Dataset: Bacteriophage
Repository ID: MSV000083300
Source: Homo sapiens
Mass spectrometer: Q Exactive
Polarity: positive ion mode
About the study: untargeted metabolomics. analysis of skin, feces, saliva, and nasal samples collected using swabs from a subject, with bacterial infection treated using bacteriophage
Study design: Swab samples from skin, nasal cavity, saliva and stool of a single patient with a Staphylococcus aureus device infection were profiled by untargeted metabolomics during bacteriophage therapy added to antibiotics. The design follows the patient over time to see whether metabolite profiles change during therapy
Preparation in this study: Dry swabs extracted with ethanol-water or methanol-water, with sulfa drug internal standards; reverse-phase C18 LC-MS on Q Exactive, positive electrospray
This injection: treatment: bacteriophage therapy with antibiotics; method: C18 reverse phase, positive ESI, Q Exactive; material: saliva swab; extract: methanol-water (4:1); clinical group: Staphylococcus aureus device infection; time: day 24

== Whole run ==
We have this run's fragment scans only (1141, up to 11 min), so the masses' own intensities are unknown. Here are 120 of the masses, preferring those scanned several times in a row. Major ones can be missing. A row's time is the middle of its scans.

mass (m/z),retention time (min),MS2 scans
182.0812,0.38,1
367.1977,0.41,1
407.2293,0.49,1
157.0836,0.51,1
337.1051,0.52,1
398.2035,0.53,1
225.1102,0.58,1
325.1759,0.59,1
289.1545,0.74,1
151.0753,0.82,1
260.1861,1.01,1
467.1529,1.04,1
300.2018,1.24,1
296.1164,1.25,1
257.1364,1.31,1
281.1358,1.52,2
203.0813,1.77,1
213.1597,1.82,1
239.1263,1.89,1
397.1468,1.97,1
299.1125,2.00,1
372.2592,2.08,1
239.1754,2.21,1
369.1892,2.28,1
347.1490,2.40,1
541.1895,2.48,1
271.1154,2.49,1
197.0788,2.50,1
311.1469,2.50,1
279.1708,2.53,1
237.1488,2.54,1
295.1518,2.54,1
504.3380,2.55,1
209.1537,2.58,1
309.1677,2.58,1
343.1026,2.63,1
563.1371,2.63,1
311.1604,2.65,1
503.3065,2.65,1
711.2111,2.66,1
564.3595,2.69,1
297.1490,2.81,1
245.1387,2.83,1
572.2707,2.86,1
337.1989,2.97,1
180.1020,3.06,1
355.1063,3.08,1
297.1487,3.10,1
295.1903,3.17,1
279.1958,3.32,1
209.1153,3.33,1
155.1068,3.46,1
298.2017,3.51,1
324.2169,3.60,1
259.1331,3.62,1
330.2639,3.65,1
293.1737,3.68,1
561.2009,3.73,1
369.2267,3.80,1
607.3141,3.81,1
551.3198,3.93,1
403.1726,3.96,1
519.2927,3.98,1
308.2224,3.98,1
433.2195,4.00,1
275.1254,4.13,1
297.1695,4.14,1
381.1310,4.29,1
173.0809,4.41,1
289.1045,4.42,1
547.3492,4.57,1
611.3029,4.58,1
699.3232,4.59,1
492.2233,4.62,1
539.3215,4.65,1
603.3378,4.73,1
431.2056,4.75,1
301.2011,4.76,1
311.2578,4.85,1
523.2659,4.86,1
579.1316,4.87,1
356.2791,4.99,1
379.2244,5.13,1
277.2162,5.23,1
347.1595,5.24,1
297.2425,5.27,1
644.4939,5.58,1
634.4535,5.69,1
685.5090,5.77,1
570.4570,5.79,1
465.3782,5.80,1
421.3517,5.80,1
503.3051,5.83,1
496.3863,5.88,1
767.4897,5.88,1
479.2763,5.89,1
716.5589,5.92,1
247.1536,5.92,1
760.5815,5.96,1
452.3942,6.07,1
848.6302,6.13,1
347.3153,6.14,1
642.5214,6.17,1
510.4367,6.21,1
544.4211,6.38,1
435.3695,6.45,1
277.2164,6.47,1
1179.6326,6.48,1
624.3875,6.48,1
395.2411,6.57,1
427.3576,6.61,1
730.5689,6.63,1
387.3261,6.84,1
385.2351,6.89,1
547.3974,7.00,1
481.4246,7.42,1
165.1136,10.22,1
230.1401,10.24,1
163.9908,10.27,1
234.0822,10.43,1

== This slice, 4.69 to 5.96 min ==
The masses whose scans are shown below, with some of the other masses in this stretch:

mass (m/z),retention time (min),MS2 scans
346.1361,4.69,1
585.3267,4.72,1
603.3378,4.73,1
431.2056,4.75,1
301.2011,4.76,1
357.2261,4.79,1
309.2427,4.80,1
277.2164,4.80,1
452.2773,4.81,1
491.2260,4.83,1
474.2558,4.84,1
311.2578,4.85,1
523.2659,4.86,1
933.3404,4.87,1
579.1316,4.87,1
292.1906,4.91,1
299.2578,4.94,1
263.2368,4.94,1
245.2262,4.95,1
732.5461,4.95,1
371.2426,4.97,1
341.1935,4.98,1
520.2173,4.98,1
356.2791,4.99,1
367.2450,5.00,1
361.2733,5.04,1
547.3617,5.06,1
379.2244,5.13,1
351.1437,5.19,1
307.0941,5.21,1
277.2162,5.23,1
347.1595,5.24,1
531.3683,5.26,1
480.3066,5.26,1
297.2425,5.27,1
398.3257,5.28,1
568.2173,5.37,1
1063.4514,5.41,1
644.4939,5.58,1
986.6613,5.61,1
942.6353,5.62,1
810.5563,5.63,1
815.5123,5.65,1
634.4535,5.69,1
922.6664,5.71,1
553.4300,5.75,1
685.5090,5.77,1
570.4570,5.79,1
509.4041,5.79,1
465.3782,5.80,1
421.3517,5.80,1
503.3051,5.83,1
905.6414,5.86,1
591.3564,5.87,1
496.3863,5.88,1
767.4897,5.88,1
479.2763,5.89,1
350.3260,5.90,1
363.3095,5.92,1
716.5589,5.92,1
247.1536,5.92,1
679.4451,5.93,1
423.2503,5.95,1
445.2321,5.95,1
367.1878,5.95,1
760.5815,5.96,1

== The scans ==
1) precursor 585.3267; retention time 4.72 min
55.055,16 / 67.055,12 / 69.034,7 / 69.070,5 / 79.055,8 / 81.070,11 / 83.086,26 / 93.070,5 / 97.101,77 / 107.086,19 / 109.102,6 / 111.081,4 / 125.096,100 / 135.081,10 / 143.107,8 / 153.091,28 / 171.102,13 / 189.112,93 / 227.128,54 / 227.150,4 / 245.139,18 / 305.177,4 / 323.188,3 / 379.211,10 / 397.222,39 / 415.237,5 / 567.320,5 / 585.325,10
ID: Tentative composition C30H49O11+.
Annotated peaks:
- 55.055 = C4H7+
- 67.055 = C5H7+
- 69.034 = C4H5O+
- 69.070 = C5H9+
- 79.055 = C6H7+
- 81.070 = C6H9+
- 83.086 = C6H11+
- 93.070 = C7H9+
- 97.101 = C7H13+
- 107.086 = C8H11+
- 109.102 = C8H13+
- 111.081 = C7H11O+
- 125.096 = C8H13O+
- 135.081 = C9H11O+
- 143.107 = C8H15O2+
- 153.091 = C9H13O2+
- 171.102 = C9H15O3+
- 189.112 = C9H17O4+
- 227.128 = C12H19O4+
- 245.139 = C12H21O5+
- 379.211 = C21H31O6+
- 397.222 = C21H33O7+
- 585.325 = C30H49O11+ (precursor)

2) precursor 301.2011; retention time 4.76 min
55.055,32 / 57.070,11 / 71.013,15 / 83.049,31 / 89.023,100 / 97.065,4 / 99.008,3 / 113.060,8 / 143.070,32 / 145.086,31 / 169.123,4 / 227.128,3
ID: The ion is C16H29O5+.
Possible structures for C16H28O5 [M+H]+ (probability):
- 0.07 C=C(C)COC(CC(=O)OCCCC)C(=O)OCCCC (in silico)
- 0.03 C=CCCOC(CC(=O)OCCCC)C(=O)OCCCC (in silico)
- 0.90 none of these
Annotated peaks:
- 55.055 = C4H7+
- 57.070 = C4H9+
- 71.013 = C3H3O2+
- 83.049 = C5H7O+
- 89.023 = C3H5O3+
- 97.065 = C6H9O+
- 113.060 = C6H9O2+
- 143.070 = C7H11O3+
- 145.086 = C7H13O3+

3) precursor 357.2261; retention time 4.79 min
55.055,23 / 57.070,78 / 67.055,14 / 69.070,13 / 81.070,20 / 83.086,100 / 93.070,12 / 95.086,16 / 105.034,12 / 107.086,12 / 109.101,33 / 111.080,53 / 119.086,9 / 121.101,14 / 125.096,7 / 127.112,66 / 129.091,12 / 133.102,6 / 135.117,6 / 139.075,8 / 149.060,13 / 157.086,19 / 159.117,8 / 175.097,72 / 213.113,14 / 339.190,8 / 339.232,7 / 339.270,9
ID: Tentative composition C19H33O6+.
Annotated peaks:
- 55.055 = C4H7+
- 57.070 = C4H9+
- 67.055 = C5H7+
- 69.070 = C5H9+
- 81.070 = C6H9+
- 83.086 = C6H11+
- 93.070 = C7H9+
- 95.086 = C7H11+
- 105.034 = C7H5O+
- 107.086 = C8H11+
- 109.101 = C8H13+
- 111.080 = C7H11O+
- 119.086 = C9H11+
- 121.101 = C9H13+
- 125.096 = C8H13O+
- 127.112 = C8H15O+
- 129.091 = C7H13O2+
- 133.102 = C10H13+
- 135.117 = C10H15+
- 139.075 = C8H11O2+
- 149.060 = C9H9O2+
- 157.086 = C8H13O3+
- 159.117 = C12H15+
- 175.097 = C8H15O4+
- 213.113 = C11H17O4+

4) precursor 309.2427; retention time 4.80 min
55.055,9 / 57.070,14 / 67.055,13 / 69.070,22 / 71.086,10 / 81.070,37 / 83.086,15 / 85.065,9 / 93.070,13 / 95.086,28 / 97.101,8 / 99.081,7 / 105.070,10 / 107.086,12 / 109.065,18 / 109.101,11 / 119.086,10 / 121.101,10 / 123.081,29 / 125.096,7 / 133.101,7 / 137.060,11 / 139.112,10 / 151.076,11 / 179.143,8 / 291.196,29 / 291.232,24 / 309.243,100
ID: The ion is C19H33O3+.
Possible structures for C19H32O3 [M+H]+ (probability):
- 0.23 7-(5-hexyl-3,4-dimethylfuran-2-yl)heptanoic acid, CCCCCCc1oc(CCCCCCC(=O)O)c(C)c1C
- 0.03 8-(3,4-dimethyl-5-pentylfuran-2-yl)octanoic acid, CCCCCc1oc(CCCCCCCC(=O)O)c(C)c1C
- 0.74 none of these
Annotated peaks:
- 55.055 = C4H7+
- 57.070 = C4H9+
- 67.055 = C5H7+
- 69.070 = C5H9+
- 71.086 = C5H11+
- 81.070 = C6H9+
- 83.086 = C6H11+
- 85.065 = C5H9O+
- 93.070 = C7H9+
- 95.086 = C7H11+
- 97.101 = C7H13+
- 99.081 = C6H11O+
- 105.070 = C8H9+
- 107.086 = C8H11+
- 109.065 = C7H9O+
- 109.101 = C8H13+
- 119.086 = C9H11+
- 121.101 = C9H13+
- 123.081 = C8H11O+
- 125.096 = C8H13O+
- 133.101 = C10H13+
- 137.060 = C8H9O2+
- 139.112 = C9H15O+
- 151.076 = C9H11O2+
- 179.143 = C12H19O+
- 291.232 = C19H31O2+ loss of H2O
- 309.243 = C19H33O3+ (precursor)

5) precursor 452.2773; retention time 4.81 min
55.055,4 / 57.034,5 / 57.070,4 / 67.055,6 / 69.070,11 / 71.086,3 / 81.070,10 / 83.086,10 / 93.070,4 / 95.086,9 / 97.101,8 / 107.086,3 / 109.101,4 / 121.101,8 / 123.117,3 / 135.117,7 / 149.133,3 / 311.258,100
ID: Lipid: LPE 16:1 (C21H42NO7P, [M+H]+).
Annotated peaks:
- 57.034 = C3H5O+
- 57.070 = C4H9+
- 67.055 = C5H7+
- 69.070 = C5H9+
- 81.070 = C6H9+
- 83.086 = C6H11+
- 95.086 = C7H11+
- 97.101 = C7H13+
- 109.101 = C8H13+
- 121.101 = C9H13+
- 135.117 = C10H15+
- 311.258 = C19H35O3+

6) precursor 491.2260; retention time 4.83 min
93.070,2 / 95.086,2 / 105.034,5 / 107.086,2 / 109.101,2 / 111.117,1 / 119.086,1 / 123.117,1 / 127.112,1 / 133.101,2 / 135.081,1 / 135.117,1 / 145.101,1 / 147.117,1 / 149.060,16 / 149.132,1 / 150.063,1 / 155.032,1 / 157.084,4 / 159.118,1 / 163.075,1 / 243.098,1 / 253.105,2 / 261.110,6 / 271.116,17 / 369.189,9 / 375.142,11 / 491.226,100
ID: Ion C24H36NaO9+, likely [M+Na]+ of C24H36O9; structure open. Class: Benzene and substituted derivatives.
Annotated peaks:
- 93.070 = C7H9+
- 95.086 = C7H11+
- 105.034 = C7H5O+
- 107.086 = C8H11+
- 109.101 = C8H13+
- 111.117 = C8H15+
- 119.086 = C9H11+
- 123.117 = C9H15+
- 127.112 = C8H15O+
- 133.101 = C10H13+
- 135.081 = C9H11O+
- 135.117 = C10H15+
- 145.101 = C11H13+
- 147.117 = C11H15+
- 149.060 = C9H9O2+
- 149.132 = C11H17+
- 155.032 = C5H8NaO4+
- 157.084 = C6H14NaO3+
- 159.118 = C12H15+
- 163.075 = C10H11O2+
- 253.105 = C11H18NaO5+
- 261.110 = C13H18NaO4+
- 271.116 = C11H20NaO6+
- 369.189 = C17H30NaO7+
- 375.142 = C18H24NaO7+
- 491.226 = C24H36NaO9+ (precursor)

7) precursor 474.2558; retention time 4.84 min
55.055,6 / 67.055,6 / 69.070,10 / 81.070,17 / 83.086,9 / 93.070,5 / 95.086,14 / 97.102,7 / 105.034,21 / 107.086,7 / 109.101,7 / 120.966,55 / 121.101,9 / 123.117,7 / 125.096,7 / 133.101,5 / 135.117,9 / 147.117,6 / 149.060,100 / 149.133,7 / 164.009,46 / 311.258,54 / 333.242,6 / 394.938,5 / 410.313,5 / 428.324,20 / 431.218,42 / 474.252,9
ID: Small ions: 149.133 C11H17+, 147.117 C11H15+, 135.117 C10H15+, 133.101 C10H13+, 125.096 C8H13O+, 123.117 C9H15+, 121.101 C9H13+, 109.101 C8H13+, 107.086 C8H11+, 97.102 C7H13+, 95.086 C7H11+, 93.070 C7H9+, 83.086 C6H11+, 81.070 C6H9+, 69.070 C5H9+, 67.055 C5H7+, 55.055 C4H7+.

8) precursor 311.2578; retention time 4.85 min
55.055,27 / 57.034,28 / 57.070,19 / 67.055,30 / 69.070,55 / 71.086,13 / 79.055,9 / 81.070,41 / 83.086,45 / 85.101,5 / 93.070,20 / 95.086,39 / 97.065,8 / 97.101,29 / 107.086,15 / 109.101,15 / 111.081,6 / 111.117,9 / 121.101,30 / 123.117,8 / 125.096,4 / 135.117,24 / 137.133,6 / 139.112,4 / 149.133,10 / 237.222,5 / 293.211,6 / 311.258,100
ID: The ion is C19H35O3+. May be an in-source fragment.
Annotated peaks:
- 55.055 = C4H7+
- 57.034 = C3H5O+
- 57.070 = C4H9+
- 67.055 = C5H7+
- 69.070 = C5H9+
- 71.086 = C5H11+
- 79.055 = C6H7+
- 81.070 = C6H9+
- 83.086 = C6H11+
- 85.101 = C6H13+
- 93.070 = C7H9+
- 95.086 = C7H11+
- 97.065 = C6H9O+
- 97.101 = C7H13+
- 107.086 = C8H11+
- 109.101 = C8H13+
- 111.081 = C7H11O+
- 111.117 = C8H15+
- 121.101 = C9H13+
- 123.117 = C9H15+
- 125.096 = C8H13O+
- 135.117 = C10H15+
- 137.133 = C10H17+
- 139.112 = C9H15O+
- 149.133 = C11H17+
- 237.222 = C16H29O+ loss of C3H6O2
- 311.258 = C19H35O3+ (precursor)

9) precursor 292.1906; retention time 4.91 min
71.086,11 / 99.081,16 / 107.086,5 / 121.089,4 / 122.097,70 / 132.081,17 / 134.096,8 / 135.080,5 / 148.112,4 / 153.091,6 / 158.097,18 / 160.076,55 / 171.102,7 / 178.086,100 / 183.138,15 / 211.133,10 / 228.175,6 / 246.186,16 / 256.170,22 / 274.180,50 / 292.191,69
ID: Ion C17H26NO3+, likely [M+H]+ of C17H25NO3; structure open.
Annotated peaks:
- 71.086 = C5H11+
- 99.081 = C6H11O+
- 107.086 = C8H11+
- 122.097 = C8H12N+
- 132.081 = C9H10N+
- 134.096 = C9H12N+
- 135.080 = C9H11O+
- 153.091 = C9H13O2+
- 158.097 = C11H12N+
- 160.076 = C10H10NO+
- 171.102 = C9H15O3+
- 178.086 = C10H12NO2+
- 183.138 = C11H19O2+
- 211.133 = C12H19O3+ loss of C5H7N
- 228.175 = C16H22N+ loss of CH2O2 + H2O
- 246.186 = C16H24NO+ loss of CH2O2
- 256.170 = C17H22NO+ loss of 2 H2O
- 274.180 = C17H24NO2+ loss of H2O
- 292.191 = C17H26NO3+ (precursor)

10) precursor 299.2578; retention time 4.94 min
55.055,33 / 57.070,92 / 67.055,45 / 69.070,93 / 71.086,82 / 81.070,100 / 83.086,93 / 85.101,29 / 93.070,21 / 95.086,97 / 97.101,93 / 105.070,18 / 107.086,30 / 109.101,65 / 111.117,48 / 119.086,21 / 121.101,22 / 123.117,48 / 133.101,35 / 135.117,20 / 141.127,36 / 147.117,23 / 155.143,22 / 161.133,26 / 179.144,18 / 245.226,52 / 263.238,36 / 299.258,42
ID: The ion is C18H35O3+.
Annotated peaks:
- 55.055 = C4H7+
- 57.070 = C4H9+
- 67.055 = C5H7+
- 69.070 = C5H9+
- 71.086 = C5H11+
- 81.070 = C6H9+
- 83.086 = C6H11+
- 85.101 = C6H13+
- 93.070 = C7H9+
- 95.086 = C7H11+
- 97.101 = C7H13+
- 105.070 = C8H9+
- 107.086 = C8H11+
- 109.101 = C8H13+
- 111.117 = C8H15+
- 119.086 = C9H11+
- 121.101 = C9H13+
- 123.117 = C9H15+
- 133.101 = C10H13+
- 135.117 = C10H15+
- 141.127 = C9H17O+
- 147.117 = C11H15+
- 155.143 = C10H19O+
- 161.133 = C12H17+
- 245.226 = C18H29+ loss of 3 H2O
- 263.238 = C18H31O+ loss of 2 H2O
- 299.258 = C18H35O3+ (precursor)

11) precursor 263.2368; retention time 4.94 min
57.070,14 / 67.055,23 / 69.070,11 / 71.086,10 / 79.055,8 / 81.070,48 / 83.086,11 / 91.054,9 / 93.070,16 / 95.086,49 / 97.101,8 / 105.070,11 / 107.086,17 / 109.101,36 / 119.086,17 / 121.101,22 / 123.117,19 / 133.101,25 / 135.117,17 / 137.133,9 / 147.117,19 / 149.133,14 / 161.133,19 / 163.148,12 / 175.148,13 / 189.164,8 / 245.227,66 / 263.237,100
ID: The ion is C18H31O+.
Annotated peaks:
- 57.070 = C4H9+
- 67.055 = C5H7+
- 69.070 = C5H9+
- 71.086 = C5H11+
- 79.055 = C6H7+
- 81.070 = C6H9+
- 83.086 = C6H11+
- 91.054 = C7H7+
- 93.070 = C7H9+
- 95.086 = C7H11+
- 97.101 = C7H13+
- 105.070 = C8H9+
- 107.086 = C8H11+
- 109.101 = C8H13+
- 119.086 = C9H11+
- 121.101 = C9H13+
- 123.117 = C9H15+
- 133.101 = C10H13+
- 135.117 = C10H15+
- 137.133 = C10H17+
- 147.117 = C11H15+
- 149.133 = C11H17+
- 161.133 = C12H17+
- 163.148 = C12H19+
- 175.148 = C13H19+ loss of C5H12O
- 189.164 = C14H21+ loss of C4H10O
- 245.227 = C18H29+ loss of H2O
- 263.237 = C18H31O+ (precursor)

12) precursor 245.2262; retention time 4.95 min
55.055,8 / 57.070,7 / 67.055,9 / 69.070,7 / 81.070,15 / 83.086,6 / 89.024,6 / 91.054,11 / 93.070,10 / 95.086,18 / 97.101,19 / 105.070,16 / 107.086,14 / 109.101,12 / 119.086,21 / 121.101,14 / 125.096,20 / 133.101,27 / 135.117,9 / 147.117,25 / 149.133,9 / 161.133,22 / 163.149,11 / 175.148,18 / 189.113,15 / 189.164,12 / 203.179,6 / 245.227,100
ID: The ion is C18H29+.
Annotated peaks:
- 55.055 = C4H7+
- 57.070 = C4H9+
- 67.055 = C5H7+
- 69.070 = C5H9+
- 81.070 = C6H9+
- 83.086 = C6H11+
- 91.054 = C7H7+
- 93.070 = C7H9+
- 95.086 = C7H11+
- 97.101 = C7H13+
- 105.070 = C8H9+
- 107.086 = C8H11+
- 109.101 = C8H13+
- 119.086 = C9H11+
- 121.101 = C9H13+
- 133.101 = C10H13+
- 135.117 = C10H15+
- 147.117 = C11H15+ loss of C7H14
- 149.133 = C11H17+ loss of C7H12
- 161.133 = C12H17+ loss of C6H12
- 163.149 = C12H19+ loss of C6H10
- 175.148 = C13H19+ loss of C5H10
- 189.164 = C14H21+ loss of C4H8
- 203.179 = C15H23+ loss of C3H6
- 245.227 = C18H29+ (precursor)

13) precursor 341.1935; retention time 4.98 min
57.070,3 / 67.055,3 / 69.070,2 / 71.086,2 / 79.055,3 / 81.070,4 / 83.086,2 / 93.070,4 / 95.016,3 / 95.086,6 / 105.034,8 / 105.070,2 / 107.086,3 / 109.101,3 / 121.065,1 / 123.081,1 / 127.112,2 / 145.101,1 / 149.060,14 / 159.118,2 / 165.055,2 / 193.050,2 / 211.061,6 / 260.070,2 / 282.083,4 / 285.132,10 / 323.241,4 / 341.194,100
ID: Neutral losses: C4H8 to 285.132. Small ions: 159.118 C12H15+, 145.101 C11H13+, 127.112 C8H15O+, 123.081 C8H11O+, 121.065 C8H9O+, 109.101 C8H13+, 107.086 C8H11+, 105.070 C8H9+, 95.086 C7H11+, 93.070 C7H9+, 83.086 C6H11+, 81.070 C6H9+, 79.055 C6H7+, 71.086 C5H11+, 69.070 C5H9+, 67.055 C5H7+, 57.070 C4H9+.

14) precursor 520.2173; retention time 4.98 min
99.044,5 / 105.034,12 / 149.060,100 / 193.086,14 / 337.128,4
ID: Ion C26H34NO10+, likely [M+NH4]+ of C26H30O10; structure open.
Possible structures for C26H30O10 [M+NH4]+ (probability):
- 0.23 O=C(CCC(=O)OCCOCCOC(=O)c1ccccc1)OCCOCCOC(=O)c1ccccc1 (in silico)
- 0.77 none of these
Annotated peaks:
- 99.044 = C5H7O2+
- 105.034 = C7H5O+
- 149.060 = C9H9O2+
- 193.086 = C11H13O3+

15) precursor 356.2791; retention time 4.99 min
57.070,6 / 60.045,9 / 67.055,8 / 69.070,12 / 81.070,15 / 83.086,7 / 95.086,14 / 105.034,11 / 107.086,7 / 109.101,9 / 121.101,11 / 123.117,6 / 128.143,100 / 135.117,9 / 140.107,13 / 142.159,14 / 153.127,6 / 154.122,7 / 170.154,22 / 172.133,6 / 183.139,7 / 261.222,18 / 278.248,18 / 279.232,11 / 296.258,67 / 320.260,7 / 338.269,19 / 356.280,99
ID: The ion is C20H38NO4+.
Annotated peaks:
- 57.070 = C4H9+
- 60.045 = C2H6NO+
- 67.055 = C5H7+
- 69.070 = C5H9+
- 81.070 = C6H9+
- 83.086 = C6H11+
- 95.086 = C7H11+
- 105.034 = C7H5O+
- 107.086 = C8H11+
- 109.101 = C8H13+
- 121.101 = C9H13+
- 123.117 = C9H15+
- 128.143 = C8H18N+
- 135.117 = C10H15+
- 140.107 = C8H14NO+
- 142.159 = C9H20N+
- 153.127 = C10H17O+
- 154.122 = C9H16NO+
- 170.154 = C10H20NO+
- 172.133 = C9H18NO2+
- 183.139 = C11H19O2+
- 261.222 = C18H29O+
- 278.248 = C18H32NO+ loss of C2H6O3
- 279.232 = C18H31O2+ loss of C2H7NO2
- 296.258 = C18H34NO2+ loss of C2H4O2
- 320.260 = C20H34NO2+ loss of 2 H2O
- 338.269 = C20H36NO3+ loss of H2O
- 356.280 = C20H38NO4+ (precursor)

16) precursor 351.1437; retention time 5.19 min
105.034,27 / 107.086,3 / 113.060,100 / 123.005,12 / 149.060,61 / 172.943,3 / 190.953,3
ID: Ion C18H23O7+, likely [M+H]+ of C18H22O7; structure open.
Possible structures for C18H22O7 [M+H]+ (probability):
- 0.11 C=C(C)C(=O)OCCOC(=O)CCOCCOC(=O)c1ccccc1 (in silico)
- 0.07 C=C(C)C(=O)OCCOCCOCCOC(=O)C(=O)c1ccccc1
- 0.82 none of these
Annotated peaks:
- 105.034 = C7H5O+
- 113.060 = C6H9O2+
- 149.060 = C9H9O2+

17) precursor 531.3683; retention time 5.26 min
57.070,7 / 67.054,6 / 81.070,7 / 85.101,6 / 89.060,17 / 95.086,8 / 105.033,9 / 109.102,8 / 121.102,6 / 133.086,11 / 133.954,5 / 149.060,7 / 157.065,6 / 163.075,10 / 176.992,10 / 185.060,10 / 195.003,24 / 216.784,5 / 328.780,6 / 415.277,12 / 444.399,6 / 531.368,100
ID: Tentative composition C30H52NaO6+. This scan alone may not settle the call.
Possible structures for C30H52O6 [M+Na]+ (probability):
- 0.15 CC1=C(CCC2C(C)(O)CCC3OC(C)(C)C(O)CCC32C)C(C)(CC=CC(C)(C)OO)C(O)CC1
- 0.85 none of these
Annotated peaks:
- 57.070 = C4H9+
- 67.054 = C5H7+
- 81.070 = C6H9+
- 85.101 = C6H13+
- 95.086 = C7H11+
- 105.033 = C7H5O+
- 109.102 = C8H13+
- 121.102 = C9H13+
- 149.060 = C9H9O2+
- 157.065 = C11H9O+
- 163.075 = C10H11O2+
- 185.060 = C12H9O2+
- 531.368 = C30H52NaO6+ (precursor)

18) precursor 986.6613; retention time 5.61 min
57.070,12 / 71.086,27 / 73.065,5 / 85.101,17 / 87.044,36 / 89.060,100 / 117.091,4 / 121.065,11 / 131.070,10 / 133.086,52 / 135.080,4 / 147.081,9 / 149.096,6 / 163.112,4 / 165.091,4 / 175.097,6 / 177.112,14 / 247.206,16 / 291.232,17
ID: Tentatively CCCCCCCCCc1ccc(OCCOCCOCCOCCOCCOCCOCCOCCOCCOCCOCCOCCOCCOCCOCCOCCOCCO)cc1 or a related isomer (C49H92O18, [M+NH4]+).
Possible structures for C49H92O18 [M+NH4]+ (probability):
- 0.37 CCCCCCCCCc1ccc(OCCOCCOCCOCCOCCOCCOCCOCCOCCOCCOCCOCCOCCOCCOCCOCCOCCO)cc1
- 0.08 CCCCCCC(C)(C)c1ccc(OCCOCCOCCOCCOCCOCCOCCOCCOCCOCCOCCOCCOCCOCCOCCOCCOCCO)cc1
- 0.07 CCCCCC(C)(CC)c1ccc(OCCOCCOCCOCCOCCOCCOCCOCCOCCOCCOCCOCCOCCOCCOCCOCCOCCO)cc1
- 0.48 none of these
Annotated peaks:
- 57.070 = C4H9+
- 71.086 = C5H11+
- 73.065 = C4H9O+
- 85.101 = C6H13+
- 87.044 = C4H7O2+
- 89.060 = C4H9O2+
- 117.091 = C6H13O2+
- 121.065 = C8H9O+
- 131.070 = C6H11O3+
- 133.086 = C6H13O3+
- 147.081 = C10H11O+
- 149.096 = C10H13O+
- 165.091 = C10H13O2+
- 175.097 = C8H15O4+
- 177.112 = C8H17O4+
- 247.206 = C17H27O+
- 291.232 = C19H31O2+

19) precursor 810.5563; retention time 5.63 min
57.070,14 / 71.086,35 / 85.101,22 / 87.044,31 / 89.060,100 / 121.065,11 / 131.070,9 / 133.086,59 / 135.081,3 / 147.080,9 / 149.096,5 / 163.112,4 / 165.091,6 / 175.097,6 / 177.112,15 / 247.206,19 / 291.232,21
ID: Tentatively CCCCCCCCCc1ccc(OCCOCCOCCOCCOCCOCCOCCOCCOCCOCCOCCOCCOCCO)cc1 or a related isomer (C41H76O14, [M+NH4]+).
Possible structures for C41H76O14 [M+NH4]+ (probability):
- 0.23 CCCCCCCCCc1ccc(OCCOCCOCCOCCOCCOCCOCCOCCOCCOCCOCCOCCOCCO)cc1
- 0.05 CCCCCCC(C)(C)c1ccc(OCCOCCOCCOCCOCCOCCOCCOCCOCCOCCOCCOCCOCCO)cc1
- 0.05 CCC(C)CCC(CC)c1ccc(OCCOCCOCCOCCOCCOCCOCCOCCOCCOCCOCCOCCOCCO)cc1
- 0.03 CCCCCC(C)(CC)c1ccc(OCCOCCOCCOCCOCCOCCOCCOCCOCCOCCOCCOCCOCCO)cc1
- 0.64 none of these
Annotated peaks:
- 57.070 = C4H9+
- 71.086 = C5H11+
- 85.101 = C6H13+
- 87.044 = C4H7O2+
- 89.060 = C4H9O2+
- 121.065 = C8H9O+
- 131.070 = C6H11O3+
- 133.086 = C6H13O3+
- 147.080 = C10H11O+
- 149.096 = C10H13O+
- 165.091 = C10H13O2+
- 175.097 = C8H15O4+
- 177.112 = C8H17O4+
- 247.206 = C17H27O+
- 291.232 = C19H31O2+

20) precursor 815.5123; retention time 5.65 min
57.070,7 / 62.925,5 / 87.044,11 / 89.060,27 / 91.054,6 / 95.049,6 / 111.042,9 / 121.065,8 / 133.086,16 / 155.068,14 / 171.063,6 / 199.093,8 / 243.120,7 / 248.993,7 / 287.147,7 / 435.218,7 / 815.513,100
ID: Comes out with scan 19, and together they fit one molecule, C41H76O14, as [M+NH4]+ there and [M+Na]+ here. That would make the ion C41H76NaO14+.
Possible structures for C41H76O14 [M+Na]+ (probability):
- 0.38 CCCCCCCCCc1ccc(OCCOCCOCCOCCOCCOCCOCCOCCOCCOCCOCCOCCOCCO)cc1
- 0.07 CCCCCCCCCOCCOCCOCCOCCOCCOCCOCCOCCOCCOCCOCCOCCOCCOc1ccccc1
- 0.03 CCCCCCC(C)(C)c1ccc(OCCOCCOCCOCCOCCOCCOCCOCCOCCOCCOCCOCCOCCO)cc1
- 0.52 none of these
Annotated peaks:
- 57.070 = C4H9+
- 87.044 = C4H7O2+
- 89.060 = C4H9O2+
- 91.054 = C7H7+
- 95.049 = C6H7O+
- 111.042 = C4H8NaO2+
- 121.065 = C8H9O+
- 133.086 = C6H13O3+
- 155.068 = C6H12NaO3+
- 171.063 = C6H12NaO4+
- 199.093 = C8H16NaO4+
- 243.120 = C10H20NaO5+
- 287.147 = C12H24NaO6+
- 435.218 = C27H31O5+
- 815.513 = C41H76NaO14+ (precursor)

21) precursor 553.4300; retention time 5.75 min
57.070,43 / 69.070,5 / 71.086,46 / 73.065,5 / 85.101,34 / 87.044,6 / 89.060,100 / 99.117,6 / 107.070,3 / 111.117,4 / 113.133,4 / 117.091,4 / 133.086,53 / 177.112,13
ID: Tentative composition C29H61O9+.
Annotated peaks:
- 57.070 = C4H9+
- 69.070 = C5H9+
- 71.086 = C5H11+
- 73.065 = C4H9O+
- 85.101 = C6H13+
- 87.044 = C4H7O2+
- 89.060 = C4H9O2+
- 99.117 = C7H15+
- 117.091 = C6H13O2+
- 133.086 = C6H13O3+
- 177.112 = C8H17O4+

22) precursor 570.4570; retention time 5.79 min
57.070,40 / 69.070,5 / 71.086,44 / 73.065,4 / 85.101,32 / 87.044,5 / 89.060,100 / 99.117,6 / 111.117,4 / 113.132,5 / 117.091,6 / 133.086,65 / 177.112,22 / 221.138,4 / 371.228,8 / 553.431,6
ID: Tentatively CCCCCCCCCCCCCOCCOCCOCCOCCOCCOCCOCCOCCO or a related isomer (C29H60O9, [M+NH4]+).
Possible structures for C29H60O9 [M+NH4]+ (probability):
- 0.41 CCCCCCCCCCCCCOCCOCCOCCOCCOCCOCCOCCOCCO
- 0.10 CC(C)CCCCCCCCCCOCCOCCOCCOCCOCCOCCOCCOCCO
- 0.49 none of these
Annotated peaks:
- 57.070 = C4H9+
- 69.070 = C5H9+
- 71.086 = C5H11+
- 73.065 = C4H9O+
- 85.101 = C6H13+
- 87.044 = C4H7O2+
- 89.060 = C4H9O2+
- 99.117 = C7H15+
- 111.117 = C8H15+
- 113.132 = C8H17+
- 117.091 = C6H13O2+
- 133.086 = C6H13O3+
- 177.112 = C8H17O4+
- 221.138 = C10H21O5+
- 371.228 = C16H35O9+
- 553.431 = C29H61O9+ loss of NH3

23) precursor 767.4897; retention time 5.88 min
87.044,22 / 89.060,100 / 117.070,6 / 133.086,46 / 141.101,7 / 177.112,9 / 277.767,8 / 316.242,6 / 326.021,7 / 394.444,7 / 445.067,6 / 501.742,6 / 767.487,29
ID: Tentative composition C37H76KO13+. This ion alone may not settle the call.
Annotated peaks:
- 87.044 = C4H7O2+
- 89.060 = C4H9O2+
- 117.070 = C9H9+
- 133.086 = C6H13O3+
- 177.112 = C8H17O4+
- 767.487 = C37H76KO13+ (precursor)

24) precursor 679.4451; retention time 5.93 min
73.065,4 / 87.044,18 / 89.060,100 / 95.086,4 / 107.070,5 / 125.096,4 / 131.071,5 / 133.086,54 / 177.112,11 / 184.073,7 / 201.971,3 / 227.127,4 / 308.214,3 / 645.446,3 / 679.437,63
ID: Small ions: 133.086 C6H13O3+, 89.060 C4H9O2+, 87.044 C4H7O2+. Possible markers: 133.086 (polyethylene glycol unit), 89.060 (polyethylene glycol unit).

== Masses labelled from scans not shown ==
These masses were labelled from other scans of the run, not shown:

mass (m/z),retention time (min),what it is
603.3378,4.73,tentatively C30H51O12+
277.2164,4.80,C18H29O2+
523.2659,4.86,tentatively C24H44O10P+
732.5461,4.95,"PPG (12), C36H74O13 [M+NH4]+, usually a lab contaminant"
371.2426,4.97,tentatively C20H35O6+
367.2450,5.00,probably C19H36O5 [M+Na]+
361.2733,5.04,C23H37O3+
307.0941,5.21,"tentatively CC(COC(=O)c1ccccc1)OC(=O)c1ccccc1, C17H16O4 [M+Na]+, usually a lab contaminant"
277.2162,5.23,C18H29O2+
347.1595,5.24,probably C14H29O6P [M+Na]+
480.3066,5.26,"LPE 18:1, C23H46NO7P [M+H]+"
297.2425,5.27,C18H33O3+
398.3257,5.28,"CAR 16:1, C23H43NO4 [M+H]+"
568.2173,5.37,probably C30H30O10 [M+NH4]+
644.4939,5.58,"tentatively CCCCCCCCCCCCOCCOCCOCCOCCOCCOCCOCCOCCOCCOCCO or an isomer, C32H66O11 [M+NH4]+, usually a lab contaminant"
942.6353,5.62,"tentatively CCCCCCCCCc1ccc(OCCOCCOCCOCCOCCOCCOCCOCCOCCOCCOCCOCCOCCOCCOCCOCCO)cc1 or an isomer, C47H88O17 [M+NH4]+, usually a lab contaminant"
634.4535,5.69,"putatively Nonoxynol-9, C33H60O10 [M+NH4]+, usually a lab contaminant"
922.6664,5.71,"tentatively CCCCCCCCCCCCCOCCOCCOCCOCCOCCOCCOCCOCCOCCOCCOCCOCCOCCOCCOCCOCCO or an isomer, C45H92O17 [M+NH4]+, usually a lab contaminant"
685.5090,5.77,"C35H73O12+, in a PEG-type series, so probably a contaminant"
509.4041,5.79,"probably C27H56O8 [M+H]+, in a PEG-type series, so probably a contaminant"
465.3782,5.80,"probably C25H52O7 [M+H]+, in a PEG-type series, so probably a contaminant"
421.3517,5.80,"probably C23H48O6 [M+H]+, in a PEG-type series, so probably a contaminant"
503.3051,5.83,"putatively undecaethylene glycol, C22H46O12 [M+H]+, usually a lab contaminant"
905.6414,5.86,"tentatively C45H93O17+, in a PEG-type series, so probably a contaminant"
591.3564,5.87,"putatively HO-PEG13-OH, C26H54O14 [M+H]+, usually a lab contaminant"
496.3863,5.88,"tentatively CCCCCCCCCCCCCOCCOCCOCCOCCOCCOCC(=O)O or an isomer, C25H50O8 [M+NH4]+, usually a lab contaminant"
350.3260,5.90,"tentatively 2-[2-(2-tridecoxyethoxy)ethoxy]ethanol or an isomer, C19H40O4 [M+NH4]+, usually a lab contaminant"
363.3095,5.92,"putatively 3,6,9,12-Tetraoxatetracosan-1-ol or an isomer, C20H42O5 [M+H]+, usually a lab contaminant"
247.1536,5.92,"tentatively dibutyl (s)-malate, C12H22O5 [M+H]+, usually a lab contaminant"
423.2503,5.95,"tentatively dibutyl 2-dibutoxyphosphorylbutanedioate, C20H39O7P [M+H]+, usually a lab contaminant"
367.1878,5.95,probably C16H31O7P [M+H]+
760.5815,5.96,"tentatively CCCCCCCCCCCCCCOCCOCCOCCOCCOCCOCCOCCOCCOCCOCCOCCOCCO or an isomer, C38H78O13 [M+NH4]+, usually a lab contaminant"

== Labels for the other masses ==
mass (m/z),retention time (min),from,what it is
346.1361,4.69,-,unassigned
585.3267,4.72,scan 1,tentatively C30H49O11+
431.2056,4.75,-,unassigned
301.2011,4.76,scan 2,C16H29O5+
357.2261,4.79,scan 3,tentatively C19H33O6+
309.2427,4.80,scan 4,C19H33O3+
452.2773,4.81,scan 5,"LPE 16:1, C21H42NO7P [M+H]+"
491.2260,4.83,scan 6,probably C24H36O9 [M+Na]+
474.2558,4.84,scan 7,unassigned
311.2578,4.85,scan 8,C19H35O3+
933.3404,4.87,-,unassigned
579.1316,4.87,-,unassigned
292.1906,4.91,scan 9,probably C17H25NO3 [M+H]+
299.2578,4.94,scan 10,C18H35O3+
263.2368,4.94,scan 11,C18H31O+
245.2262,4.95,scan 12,C18H29+
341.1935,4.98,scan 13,unassigned
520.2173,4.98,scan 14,probably C26H30O10 [M+NH4]+
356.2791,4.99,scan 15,C20H38NO4+
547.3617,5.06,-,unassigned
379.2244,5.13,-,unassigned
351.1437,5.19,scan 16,probably C18H22O7 [M+H]+
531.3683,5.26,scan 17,tentatively C30H52NaO6+
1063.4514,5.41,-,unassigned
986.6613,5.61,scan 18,"tentatively CCCCCCCCCc1ccc(OCCOCCOCCOCCOCCOCCOCCOCCOCCOCCOCCOCCOCCOCCOCCOCCOCCO)cc1 or an isomer, C49H92O18 [M+NH4]+, usually a lab contaminant"
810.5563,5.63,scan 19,"tentatively CCCCCCCCCc1ccc(OCCOCCOCCOCCOCCOCCOCCOCCOCCOCCOCCOCCOCCO)cc1 or an isomer, C41H76O14 [M+NH4]+, usually a lab contaminant"
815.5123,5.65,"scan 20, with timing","probably [M+Na]+ of the molecule that gives 810.5563 (C41H76O14), usually a lab contaminant"
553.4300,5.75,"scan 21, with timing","probably [M+H]+ of the molecule that gives 570.4570 (tentatively CCCCCCCCCCCCCOCCOCCOCCOCCOCCOCCOCCOCCO or an isomer), usually a lab contaminant"
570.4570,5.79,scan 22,"tentatively CCCCCCCCCCCCCOCCOCCOCCOCCOCCOCCOCCOCCO or an isomer, C29H60O9 [M+NH4]+, usually a lab contaminant"
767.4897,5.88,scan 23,tentatively C37H76KO13+
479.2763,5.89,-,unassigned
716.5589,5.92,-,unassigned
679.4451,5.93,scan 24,unassigned
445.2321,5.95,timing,"probably [M+Na]+ of the molecule that gives 423.2503 (tentatively dibutyl 2-dibutoxyphosphorylbutanedioate), usually a lab contaminant"

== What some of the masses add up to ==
- At 5.63 min, 2 masses probably come from one molecule, tentatively CCCCCCCCCc1ccc(OCCOCCOCCOCCOCCOCCOCCOCCOCCOCCOCCOCCOCCO)cc1 or an isomer (C41H76O14), usually a lab contaminant: 810.5563 [M+NH4]+ and 815.5123 [M+Na]+.
- At 5.79 min, 2 masses probably come from one molecule, tentatively CCCCCCCCCCCCCOCCOCCOCCOCCOCCOCCOCCOCCO or an isomer (C29H60O9), usually a lab contaminant: 570.4570 [M+NH4]+ and 553.4300 [M+H]+.
- At 5.95 min, 2 masses probably come from one molecule, tentatively dibutyl 2-dibutoxyphosphorylbutanedioate (C20H39O7P), usually a lab contaminant: 423.2503 [M+H]+ and 445.2321 [M+Na]+.